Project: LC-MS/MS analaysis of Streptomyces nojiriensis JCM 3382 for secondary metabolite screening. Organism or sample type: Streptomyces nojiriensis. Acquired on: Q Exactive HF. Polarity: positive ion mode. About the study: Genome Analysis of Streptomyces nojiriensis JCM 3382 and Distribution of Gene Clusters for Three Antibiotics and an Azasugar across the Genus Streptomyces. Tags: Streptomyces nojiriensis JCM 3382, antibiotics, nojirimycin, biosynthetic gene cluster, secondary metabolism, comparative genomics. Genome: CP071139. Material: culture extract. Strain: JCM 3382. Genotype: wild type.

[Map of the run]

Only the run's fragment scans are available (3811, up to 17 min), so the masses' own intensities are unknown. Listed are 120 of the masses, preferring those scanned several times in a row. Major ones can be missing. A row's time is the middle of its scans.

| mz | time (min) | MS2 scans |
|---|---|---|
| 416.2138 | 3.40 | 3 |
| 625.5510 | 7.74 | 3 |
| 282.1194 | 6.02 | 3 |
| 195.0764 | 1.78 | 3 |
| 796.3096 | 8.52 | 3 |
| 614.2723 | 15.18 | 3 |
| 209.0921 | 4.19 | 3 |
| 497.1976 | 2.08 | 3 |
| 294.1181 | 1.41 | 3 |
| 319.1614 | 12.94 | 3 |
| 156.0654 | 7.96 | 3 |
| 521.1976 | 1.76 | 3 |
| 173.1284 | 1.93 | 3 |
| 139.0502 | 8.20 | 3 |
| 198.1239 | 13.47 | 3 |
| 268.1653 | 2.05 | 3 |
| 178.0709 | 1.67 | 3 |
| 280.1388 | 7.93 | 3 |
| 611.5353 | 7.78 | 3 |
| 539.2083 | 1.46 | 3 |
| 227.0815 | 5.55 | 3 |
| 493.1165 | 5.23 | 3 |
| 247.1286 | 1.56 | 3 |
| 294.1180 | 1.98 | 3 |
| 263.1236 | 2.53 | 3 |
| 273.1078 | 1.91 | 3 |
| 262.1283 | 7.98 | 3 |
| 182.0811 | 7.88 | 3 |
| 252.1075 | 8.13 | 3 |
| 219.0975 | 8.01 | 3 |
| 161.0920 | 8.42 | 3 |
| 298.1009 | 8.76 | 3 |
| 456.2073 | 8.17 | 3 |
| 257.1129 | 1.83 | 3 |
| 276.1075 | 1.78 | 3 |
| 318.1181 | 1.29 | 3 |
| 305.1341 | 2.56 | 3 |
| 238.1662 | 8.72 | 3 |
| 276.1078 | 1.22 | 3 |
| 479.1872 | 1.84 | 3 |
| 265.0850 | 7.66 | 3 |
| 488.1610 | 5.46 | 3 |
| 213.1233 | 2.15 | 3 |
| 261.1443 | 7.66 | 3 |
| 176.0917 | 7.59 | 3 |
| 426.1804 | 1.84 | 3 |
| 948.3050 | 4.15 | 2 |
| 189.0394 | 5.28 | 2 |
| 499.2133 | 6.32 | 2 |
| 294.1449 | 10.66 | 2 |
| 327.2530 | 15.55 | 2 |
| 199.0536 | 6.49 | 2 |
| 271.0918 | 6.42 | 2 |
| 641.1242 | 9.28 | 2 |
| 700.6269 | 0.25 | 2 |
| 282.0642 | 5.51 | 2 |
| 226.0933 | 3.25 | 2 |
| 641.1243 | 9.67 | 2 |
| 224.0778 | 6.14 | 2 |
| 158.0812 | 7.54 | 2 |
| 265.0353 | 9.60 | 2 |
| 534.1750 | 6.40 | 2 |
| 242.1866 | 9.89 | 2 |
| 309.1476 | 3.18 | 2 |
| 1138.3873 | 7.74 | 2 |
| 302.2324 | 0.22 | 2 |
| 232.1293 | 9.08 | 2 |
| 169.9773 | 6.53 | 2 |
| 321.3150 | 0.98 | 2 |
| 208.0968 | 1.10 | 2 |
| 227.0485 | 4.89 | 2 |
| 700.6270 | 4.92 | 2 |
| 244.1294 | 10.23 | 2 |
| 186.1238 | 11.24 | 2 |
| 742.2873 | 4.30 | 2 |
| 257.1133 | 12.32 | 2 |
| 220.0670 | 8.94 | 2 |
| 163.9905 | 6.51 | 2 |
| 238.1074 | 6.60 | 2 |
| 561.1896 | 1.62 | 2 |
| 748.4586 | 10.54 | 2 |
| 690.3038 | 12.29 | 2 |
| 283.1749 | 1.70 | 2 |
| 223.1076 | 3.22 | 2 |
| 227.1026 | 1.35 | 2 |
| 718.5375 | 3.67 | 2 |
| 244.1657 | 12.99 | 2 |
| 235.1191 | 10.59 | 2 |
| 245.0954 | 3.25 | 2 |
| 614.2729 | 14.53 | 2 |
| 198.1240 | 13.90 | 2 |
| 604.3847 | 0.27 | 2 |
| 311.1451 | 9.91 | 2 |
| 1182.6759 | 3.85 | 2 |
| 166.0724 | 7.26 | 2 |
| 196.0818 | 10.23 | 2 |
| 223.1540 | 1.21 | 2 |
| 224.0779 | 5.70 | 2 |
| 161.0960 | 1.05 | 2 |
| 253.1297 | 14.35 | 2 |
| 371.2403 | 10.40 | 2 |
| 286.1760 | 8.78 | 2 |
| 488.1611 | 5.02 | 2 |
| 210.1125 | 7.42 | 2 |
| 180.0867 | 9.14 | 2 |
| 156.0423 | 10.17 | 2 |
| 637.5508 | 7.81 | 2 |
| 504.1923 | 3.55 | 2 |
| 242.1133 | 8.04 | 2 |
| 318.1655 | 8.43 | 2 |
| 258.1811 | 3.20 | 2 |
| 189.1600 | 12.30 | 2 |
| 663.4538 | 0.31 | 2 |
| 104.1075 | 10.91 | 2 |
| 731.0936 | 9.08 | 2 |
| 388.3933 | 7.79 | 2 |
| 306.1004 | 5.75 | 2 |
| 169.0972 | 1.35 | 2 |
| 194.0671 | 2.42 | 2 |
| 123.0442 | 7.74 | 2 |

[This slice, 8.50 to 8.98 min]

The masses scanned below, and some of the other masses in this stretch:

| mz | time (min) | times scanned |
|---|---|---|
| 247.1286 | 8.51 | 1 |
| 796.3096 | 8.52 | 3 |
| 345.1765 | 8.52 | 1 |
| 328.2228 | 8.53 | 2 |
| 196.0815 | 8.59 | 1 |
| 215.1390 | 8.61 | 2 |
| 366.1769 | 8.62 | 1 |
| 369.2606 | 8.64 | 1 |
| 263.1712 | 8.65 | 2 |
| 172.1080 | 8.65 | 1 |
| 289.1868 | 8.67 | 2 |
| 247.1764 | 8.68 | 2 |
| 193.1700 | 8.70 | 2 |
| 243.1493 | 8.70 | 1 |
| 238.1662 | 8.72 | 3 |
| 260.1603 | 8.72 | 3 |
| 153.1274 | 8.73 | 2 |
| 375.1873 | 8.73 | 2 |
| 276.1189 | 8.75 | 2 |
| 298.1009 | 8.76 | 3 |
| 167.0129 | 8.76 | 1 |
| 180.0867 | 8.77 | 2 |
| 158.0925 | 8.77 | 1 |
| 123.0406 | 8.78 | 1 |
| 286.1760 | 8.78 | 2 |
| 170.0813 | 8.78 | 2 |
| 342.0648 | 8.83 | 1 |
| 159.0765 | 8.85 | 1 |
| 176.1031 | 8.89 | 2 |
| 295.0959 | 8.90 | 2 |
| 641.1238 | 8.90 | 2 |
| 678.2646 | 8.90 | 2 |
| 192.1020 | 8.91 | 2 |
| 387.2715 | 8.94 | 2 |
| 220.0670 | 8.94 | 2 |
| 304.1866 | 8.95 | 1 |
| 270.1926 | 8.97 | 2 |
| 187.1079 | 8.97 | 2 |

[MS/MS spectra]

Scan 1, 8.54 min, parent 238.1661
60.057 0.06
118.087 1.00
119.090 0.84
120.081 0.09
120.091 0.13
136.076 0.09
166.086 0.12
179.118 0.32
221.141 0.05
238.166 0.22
The ion is C11H20N5O+. A better scan would help confirm this. Some main peaks are unassigned, so the spectrum may be mixed.

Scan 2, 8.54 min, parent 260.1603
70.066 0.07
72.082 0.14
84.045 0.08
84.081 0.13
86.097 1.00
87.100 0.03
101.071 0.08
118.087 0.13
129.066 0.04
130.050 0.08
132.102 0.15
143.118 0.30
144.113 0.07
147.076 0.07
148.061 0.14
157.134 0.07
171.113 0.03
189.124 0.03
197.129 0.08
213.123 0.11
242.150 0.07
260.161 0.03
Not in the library, but it fragments like Gly-Ile (CCC(C)C(NC(=O)CN)C(=O)O) offset by +71.0371 = +C3H5NO. So [M+H]+ of C11H21N3O4. The formula is firmer than the structure.
Peak formulas, by exact mass: 70.066 C4H8N+; 72.082 C4H10N+; 84.045 C4H6NO+; 84.081 C5H10N+; 86.097 C5H12N+; 118.087 C5H12NO2+; 130.050 C5H8NO3+; 132.102 C6H14NO2+; 143.118 C7H15N2O+; 157.134 C8H17N2O+; 171.113 C8H15N2O2+; 189.124 C8H17N2O3+; 197.129 C10H17N2O2+; 242.150 C11H20N3O3+; 260.161 C11H22N3O4+ precursor

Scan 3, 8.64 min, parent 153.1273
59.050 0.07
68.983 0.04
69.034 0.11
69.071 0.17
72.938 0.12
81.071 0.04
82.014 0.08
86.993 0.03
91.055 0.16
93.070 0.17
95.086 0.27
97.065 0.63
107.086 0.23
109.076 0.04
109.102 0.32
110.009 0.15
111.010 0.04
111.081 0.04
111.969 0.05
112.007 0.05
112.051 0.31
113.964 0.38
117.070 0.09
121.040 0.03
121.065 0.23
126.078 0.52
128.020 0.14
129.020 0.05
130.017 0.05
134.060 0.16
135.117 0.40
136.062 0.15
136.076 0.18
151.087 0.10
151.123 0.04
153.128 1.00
The ion is C10H17O+.

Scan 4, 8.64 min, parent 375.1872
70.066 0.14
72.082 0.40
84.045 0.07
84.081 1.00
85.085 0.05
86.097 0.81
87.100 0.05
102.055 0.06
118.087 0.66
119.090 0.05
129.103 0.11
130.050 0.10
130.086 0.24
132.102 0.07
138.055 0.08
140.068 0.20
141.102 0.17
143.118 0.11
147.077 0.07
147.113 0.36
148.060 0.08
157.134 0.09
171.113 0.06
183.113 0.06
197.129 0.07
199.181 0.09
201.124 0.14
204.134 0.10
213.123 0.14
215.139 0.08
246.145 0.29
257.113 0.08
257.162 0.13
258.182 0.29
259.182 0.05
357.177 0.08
Ion C15H27N4O7+, likely [M+H]+ of C15H26N4O7; structure open.
Peak formulas, by exact mass: 70.066 C4H8N+; 72.082 C4H10N+; 84.045 C4H6NO+; 84.081 C5H10N+; 86.097 C5H12N+; 102.055 C4H8NO2+; 118.087 C5H12NO2+; 129.103 C6H13N2O+; 130.050 C5H8NO3+; 130.086 C6H12NO2+; 132.102 C6H14NO2+; 138.055 C7H8NO2+; 141.102 C7H13N2O+; 143.118 C7H15N2O+; 147.077 C5H11N2O3+; 147.113 C6H15N2O2+; 148.060 C5H10NO4+; 157.134 C8H17N2O+; 171.113 C8H15N2O2+; 183.113 C9H15N2O2+; 197.129 C10H17N2O2+; 199.181 C11H23N2O+; 201.124 C9H17N2O3+; 204.134 C8H18N3O3+; 213.123 C10H17N2O3+; 215.139 C10H19N2O3+; 246.145 C10H20N3O4+; 257.162 C11H21N4O3+; 258.182 C12H24N3O3+; 357.177 C15H25N4O6+

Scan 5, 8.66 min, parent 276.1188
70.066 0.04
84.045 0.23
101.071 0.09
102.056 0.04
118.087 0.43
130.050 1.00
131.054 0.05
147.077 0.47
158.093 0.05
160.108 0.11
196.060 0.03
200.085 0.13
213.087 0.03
The ion is C10H18N3O6+.
Peak formulas, by exact mass: 84.045 C4H6NO+; 101.071 C4H9N2O+; 102.056 C4H8NO2+; 118.087 C5H12NO2+; 130.050 C5H8NO3+; 147.077 C5H11N2O3+; 158.093 C6H12N3O2+; 160.108 C6H14N3O2+

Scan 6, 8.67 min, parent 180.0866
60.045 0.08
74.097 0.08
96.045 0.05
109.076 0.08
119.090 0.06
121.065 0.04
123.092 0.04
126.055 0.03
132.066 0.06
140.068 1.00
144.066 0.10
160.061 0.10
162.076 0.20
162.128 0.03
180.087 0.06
Ion C6H14NO5+, likely [M+H]+ of C6H13NO5; structure open.

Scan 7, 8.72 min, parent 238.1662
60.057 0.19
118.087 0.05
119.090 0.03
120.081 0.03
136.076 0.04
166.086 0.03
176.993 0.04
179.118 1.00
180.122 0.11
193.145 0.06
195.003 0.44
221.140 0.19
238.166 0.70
Ion C11H20N5O+, likely [M+H]+ of C11H19N5O; structure open.
Possible structures for C11H19N5O [M+H]+ (probability): Argvalin, CC(C)c1ncc(CCCN=C(N)N)[nH]c1=O 0.39; not listed 0.61
Peak formulas, by exact mass: 179.118 C10H15N2O+; 193.145 C10H17N4+; 238.166 C11H20N5O+ precursor

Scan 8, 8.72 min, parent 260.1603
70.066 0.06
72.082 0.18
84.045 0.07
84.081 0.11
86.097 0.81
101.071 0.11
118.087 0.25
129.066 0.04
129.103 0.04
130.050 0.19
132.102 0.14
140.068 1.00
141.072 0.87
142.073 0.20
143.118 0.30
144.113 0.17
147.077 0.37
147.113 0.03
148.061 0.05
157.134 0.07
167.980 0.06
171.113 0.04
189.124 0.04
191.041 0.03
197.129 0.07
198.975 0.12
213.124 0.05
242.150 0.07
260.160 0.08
Ion C11H22N3O4+, likely [M+H]+ of C11H21N3O4; structure open. Class: Carboxylic acids and derivatives.
Possible structures for C11H21N3O4 [M+H]+ (probability): leucyl-glutamine, CC(C)CC(N)C(=O)NC(CCC(N)=O)C(=O)O 0.12; Leucyl-Gamma-glutamate, CC(C)CC(N)C(=O)NC(=O)CCC(N)C(=O)O 0.06; not listed 0.82
Peak formulas, by exact mass: 70.066 C4H8N+; 72.082 C4H10N+; 84.045 C4H6NO+; 84.081 C5H10N+; 86.097 C5H12N+; 101.071 C4H9N2O+; 118.087 C5H12NO2+; 130.050 C5H8NO3+; 132.102 C6H14NO2+; 143.118 C7H15N2O+; 144.113 C6H14N3O+; 147.077 C5H11N2O3+; 148.061 C5H10NO4+; 157.134 C8H17N2O+; 171.113 C8H15N2O2+; 197.129 C10H17N2O2+; 213.124 C10H17N2O3+; 242.150 C11H20N3O3+; 260.160 C11H22N3O4+ precursor

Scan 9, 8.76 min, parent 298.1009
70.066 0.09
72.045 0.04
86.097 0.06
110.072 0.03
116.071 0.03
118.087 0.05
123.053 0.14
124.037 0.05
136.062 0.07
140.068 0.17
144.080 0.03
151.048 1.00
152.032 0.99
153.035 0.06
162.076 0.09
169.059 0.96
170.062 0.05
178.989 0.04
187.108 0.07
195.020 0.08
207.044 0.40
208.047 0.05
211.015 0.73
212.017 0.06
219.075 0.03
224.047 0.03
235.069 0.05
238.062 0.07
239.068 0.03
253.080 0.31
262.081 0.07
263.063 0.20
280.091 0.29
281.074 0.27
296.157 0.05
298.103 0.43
[M+Na]+ of C10H17N3O6, probably gamma-Glutamylglutamine, NC(=O)CCC(NC(=O)CCC(N)C(=O)O)C(=O)O.
Possible structures for C10H17N3O6 [M+Na]+ (probability): gamma-Glutamylglutamine, NC(=O)CCC(NC(=O)CCC(N)C(=O)O)C(=O)O 0.81; not listed 0.19
Peak formulas, by exact mass: 70.066 C4H8N+; 72.045 C3H6NO+; 86.097 C5H12N+; 118.087 C5H12NO2+; 123.053 C4H8N2NaO+; 124.037 C4H7NNaO2+; 140.068 C5H11NNaO2+; 151.048 C5H8N2NaO2+; 152.032 C5H7NNaO3+; 162.076 C6H12NO4+; 169.059 C5H10N2NaO3+; 187.108 C8H15N2O3+; 235.069 C9H12N2NaO4+; 253.080 C9H14N2NaO5+; 280.091 C10H15N3NaO5+; 298.103 C10H17N3NaO6+ precursor

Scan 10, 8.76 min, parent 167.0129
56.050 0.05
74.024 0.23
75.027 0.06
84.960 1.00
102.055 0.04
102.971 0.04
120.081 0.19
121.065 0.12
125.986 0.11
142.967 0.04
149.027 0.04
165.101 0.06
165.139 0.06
By mass alone: 74.024 C2H4NO2+. No confident formula. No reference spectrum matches.

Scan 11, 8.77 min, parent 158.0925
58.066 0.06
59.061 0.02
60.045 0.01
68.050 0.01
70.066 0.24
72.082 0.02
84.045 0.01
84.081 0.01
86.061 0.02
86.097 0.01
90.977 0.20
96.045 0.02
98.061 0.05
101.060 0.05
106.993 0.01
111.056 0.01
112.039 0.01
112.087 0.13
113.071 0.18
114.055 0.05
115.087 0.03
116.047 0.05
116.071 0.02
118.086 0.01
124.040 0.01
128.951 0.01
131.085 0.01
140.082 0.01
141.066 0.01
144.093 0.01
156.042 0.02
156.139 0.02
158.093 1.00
The ion is C6H12N3O2+.
Peak formulas, by exact mass: 58.066 C3H8N+; 59.061 C2H7N2+; 60.045 C2H6NO+; 70.066 C4H8N+; 72.082 C4H10N+; 84.045 C4H6NO+; 84.081 C5H10N+; 86.061 C4H8NO+; 96.045 C5H6NO+; 98.061 C5H8NO+; 101.060 C5H9O2+; 111.056 C5H7N2O+; 112.039 C5H6NO2+; 112.087 C5H10N3+; 113.071 C5H9N2O+; 114.055 C5H8NO2+; 115.087 C5H11N2O+; 116.071 C5H10NO2+; 140.082 C6H10N3O+; 141.066 C6H9N2O2+; 158.093 C6H12N3O2+ precursor

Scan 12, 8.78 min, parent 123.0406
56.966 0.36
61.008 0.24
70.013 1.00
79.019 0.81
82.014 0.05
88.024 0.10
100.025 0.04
Probably not a sample metabolite as such: magnesium adduct ion, MgC4H7N2O+.

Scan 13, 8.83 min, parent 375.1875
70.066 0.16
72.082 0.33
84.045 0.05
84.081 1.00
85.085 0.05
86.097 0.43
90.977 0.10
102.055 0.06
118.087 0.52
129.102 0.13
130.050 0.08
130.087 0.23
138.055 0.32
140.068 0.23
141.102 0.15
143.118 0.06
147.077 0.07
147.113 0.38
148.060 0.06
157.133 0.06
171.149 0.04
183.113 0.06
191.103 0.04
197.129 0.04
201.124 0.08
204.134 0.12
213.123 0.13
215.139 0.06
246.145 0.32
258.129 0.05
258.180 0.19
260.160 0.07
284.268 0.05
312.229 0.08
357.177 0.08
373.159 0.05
Ion C15H27N4O7+, likely [M+H]+ of C15H26N4O7; structure open.
Peak formulas, by exact mass: 70.066 C4H8N+; 72.082 C4H10N+; 84.045 C4H6NO+; 84.081 C5H10N+; 86.097 C5H12N+; 102.055 C4H8NO2+; 118.087 C5H12NO2+; 129.102 C6H13N2O+; 130.050 C5H8NO3+; 130.087 C6H12NO2+; 138.055 C7H8NO2+; 141.102 C7H13N2O+; 143.118 C7H15N2O+; 147.077 C5H11N2O3+; 147.113 C6H15N2O2+; 148.060 C5H10NO4+; 157.133 C8H17N2O+; 171.149 C9H19N2O+; 183.113 C9H15N2O2+; 191.103 C7H15N2O4+; 197.129 C10H17N2O2+; 201.124 C9H17N2O3+; 204.134 C8H18N3O3+; 213.123 C10H17N2O3+; 215.139 C10H19N2O3+; 246.145 C10H20N3O4+; 357.177 C15H25N4O6+

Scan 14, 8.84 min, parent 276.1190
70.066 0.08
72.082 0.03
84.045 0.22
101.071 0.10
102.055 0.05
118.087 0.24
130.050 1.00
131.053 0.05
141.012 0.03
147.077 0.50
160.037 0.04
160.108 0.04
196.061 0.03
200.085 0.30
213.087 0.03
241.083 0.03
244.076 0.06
The ion is C10H18N3O6+. Class: Carboxylic acids and derivatives.
Peak formulas, by exact mass: 70.066 C4H8N+; 84.045 C4H6NO+; 101.071 C4H9N2O+; 102.055 C4H8NO2+; 118.087 C5H12NO2+; 130.050 C5H8NO3+; 147.077 C5H11N2O3+

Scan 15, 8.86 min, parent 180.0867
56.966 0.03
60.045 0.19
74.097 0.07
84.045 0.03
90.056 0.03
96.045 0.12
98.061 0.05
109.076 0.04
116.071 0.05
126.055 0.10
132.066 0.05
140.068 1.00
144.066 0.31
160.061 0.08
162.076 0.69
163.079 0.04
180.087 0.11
Ion C6H14NO5+, likely [M+H]+ of C6H13NO5; structure open.
Possible structures for C6H13NO5 [M+H]+ (probability): Nojirimycin, OCC1NC(O)C(O)C(O)C1O 0.10; Glucosamine, NC1C(O)OC(CO)C(O)C1O 0.05; not listed 0.85
Peak formulas, by exact mass: 60.045 C2H6NO+; 74.097 C4H12N+; 96.045 C5H6NO+; 98.061 C5H8NO+; 116.071 C5H10NO2+; 126.055 C6H8NO2+; 132.066 C5H10NO3+; 144.066 C6H10NO3+; 162.076 C6H12NO4+; 180.087 C6H14NO5+ precursor

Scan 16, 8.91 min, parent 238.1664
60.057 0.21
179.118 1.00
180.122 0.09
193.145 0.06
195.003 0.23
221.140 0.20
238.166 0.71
Tentatively Argvalin, CC(C)c1ncc(CCCN=C(N)N)[nH]c1=O or a related isomer (C11H19N5O, [M+H]+). Class: Diazines.
Possible structures for C11H19N5O [M+H]+ (probability): Argvalin, CC(C)c1ncc(CCCN=C(N)N)[nH]c1=O 0.40; not listed 0.60
Peak formulas, by exact mass: 179.118 C10H15N2O+; 193.145 C10H17N4+; 238.166 C11H20N5O+ precursor

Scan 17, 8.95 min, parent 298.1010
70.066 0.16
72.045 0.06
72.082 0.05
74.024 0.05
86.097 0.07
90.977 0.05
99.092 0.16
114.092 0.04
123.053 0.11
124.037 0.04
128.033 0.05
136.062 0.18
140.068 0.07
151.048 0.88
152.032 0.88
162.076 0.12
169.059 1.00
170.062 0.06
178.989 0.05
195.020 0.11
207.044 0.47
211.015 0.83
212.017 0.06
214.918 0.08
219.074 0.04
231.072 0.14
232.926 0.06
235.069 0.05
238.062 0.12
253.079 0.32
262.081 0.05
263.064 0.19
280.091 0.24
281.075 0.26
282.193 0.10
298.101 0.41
[M+Na]+ of C10H17N3O6, probably gamma-Glutamylglutamine, NC(=O)CCC(NC(=O)CCC(N)C(=O)O)C(=O)O.
Possible structures for C10H17N3O6 [M+Na]+ (probability): gamma-Glutamylglutamine, NC(=O)CCC(NC(=O)CCC(N)C(=O)O)C(=O)O 0.78; not listed 0.22
Peak formulas, by exact mass: 70.066 C4H8N+; 72.045 C3H6NO+; 72.082 C4H10N+; 74.024 C2H4NO2+; 86.097 C5H12N+; 99.092 C5H11N2+; 114.092 C6H12NO+; 123.053 C4H8N2NaO+; 124.037 C4H7NNaO2+; 128.033 C3H7NNaO3+; 136.062 C4H10NO4+; 140.068 C5H11NNaO2+; 151.048 C5H8N2NaO2+; 152.032 C5H7NNaO3+; 162.076 C6H12NO4+; 169.059 C5H10N2NaO3+; 219.074 C9H12N2NaO3+; 235.069 C9H12N2NaO4+; 280.091 C10H15N3NaO5+; 281.075 C10H14N2NaO6+; 298.101 C10H17N3NaO6+ precursor

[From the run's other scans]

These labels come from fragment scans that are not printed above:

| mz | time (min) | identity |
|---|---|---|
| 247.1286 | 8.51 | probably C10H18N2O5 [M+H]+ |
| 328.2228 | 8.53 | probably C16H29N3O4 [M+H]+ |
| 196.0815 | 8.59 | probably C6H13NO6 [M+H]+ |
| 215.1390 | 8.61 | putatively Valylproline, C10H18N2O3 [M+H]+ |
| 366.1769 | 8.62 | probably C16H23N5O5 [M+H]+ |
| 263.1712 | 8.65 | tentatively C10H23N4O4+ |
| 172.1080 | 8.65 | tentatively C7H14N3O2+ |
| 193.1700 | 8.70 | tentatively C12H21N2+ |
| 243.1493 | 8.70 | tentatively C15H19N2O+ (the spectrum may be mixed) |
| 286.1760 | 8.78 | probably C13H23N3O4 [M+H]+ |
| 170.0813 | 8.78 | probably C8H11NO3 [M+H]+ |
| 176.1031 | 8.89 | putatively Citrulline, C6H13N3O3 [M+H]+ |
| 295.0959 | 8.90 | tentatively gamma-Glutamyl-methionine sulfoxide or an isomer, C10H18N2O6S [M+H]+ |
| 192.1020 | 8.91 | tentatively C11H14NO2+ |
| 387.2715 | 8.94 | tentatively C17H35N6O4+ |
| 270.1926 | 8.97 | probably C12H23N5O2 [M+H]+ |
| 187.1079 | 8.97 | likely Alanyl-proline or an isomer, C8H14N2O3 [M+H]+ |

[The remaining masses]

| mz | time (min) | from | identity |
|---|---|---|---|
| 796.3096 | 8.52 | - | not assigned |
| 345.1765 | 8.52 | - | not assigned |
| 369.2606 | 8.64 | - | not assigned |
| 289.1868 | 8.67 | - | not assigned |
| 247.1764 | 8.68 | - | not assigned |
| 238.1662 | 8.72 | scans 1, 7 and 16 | tentatively Argvalin or an isomer, C11H19N5O [M+H]+ |
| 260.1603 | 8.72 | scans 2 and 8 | probably C11H21N3O4 [M+H]+ |
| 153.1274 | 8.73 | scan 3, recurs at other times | probably C10H17O+ (perhaps background, or a peak's tail) |
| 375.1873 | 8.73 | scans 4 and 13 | probably C15H26N4O7 [M+H]+ |
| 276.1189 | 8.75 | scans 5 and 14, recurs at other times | C10H18N3O6+ (perhaps background, or a peak's tail) |
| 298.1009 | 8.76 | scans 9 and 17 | likely gamma-Glutamylglutamine, C10H17N3O6 [M+Na]+ |
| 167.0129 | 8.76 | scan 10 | not assigned |
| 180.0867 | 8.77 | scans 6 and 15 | probably C6H13NO5 [M+H]+ |
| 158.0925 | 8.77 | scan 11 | C6H12N3O2+ |
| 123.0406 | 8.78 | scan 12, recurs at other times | probably a magnesium adduct ion (perhaps background, or a peak's tail) |
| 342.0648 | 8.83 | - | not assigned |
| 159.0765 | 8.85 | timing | probably [M+H-NH3]+ of the molecule that gives 176.1031 (putatively Citrulline) |
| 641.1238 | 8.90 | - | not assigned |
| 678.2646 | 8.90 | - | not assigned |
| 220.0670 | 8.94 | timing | probably [M+2Na-H]+ of the molecule that gives 176.1031 (putatively Citrulline) |
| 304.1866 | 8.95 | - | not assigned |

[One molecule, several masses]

- At 8.89 min, 3 masses probably come from one molecule, putatively Citrulline (C6H13N3O3): 176.1031 [M+H]+, 220.0670 [M+2Na-H]+ and 159.0765 [M+H-NH3]+.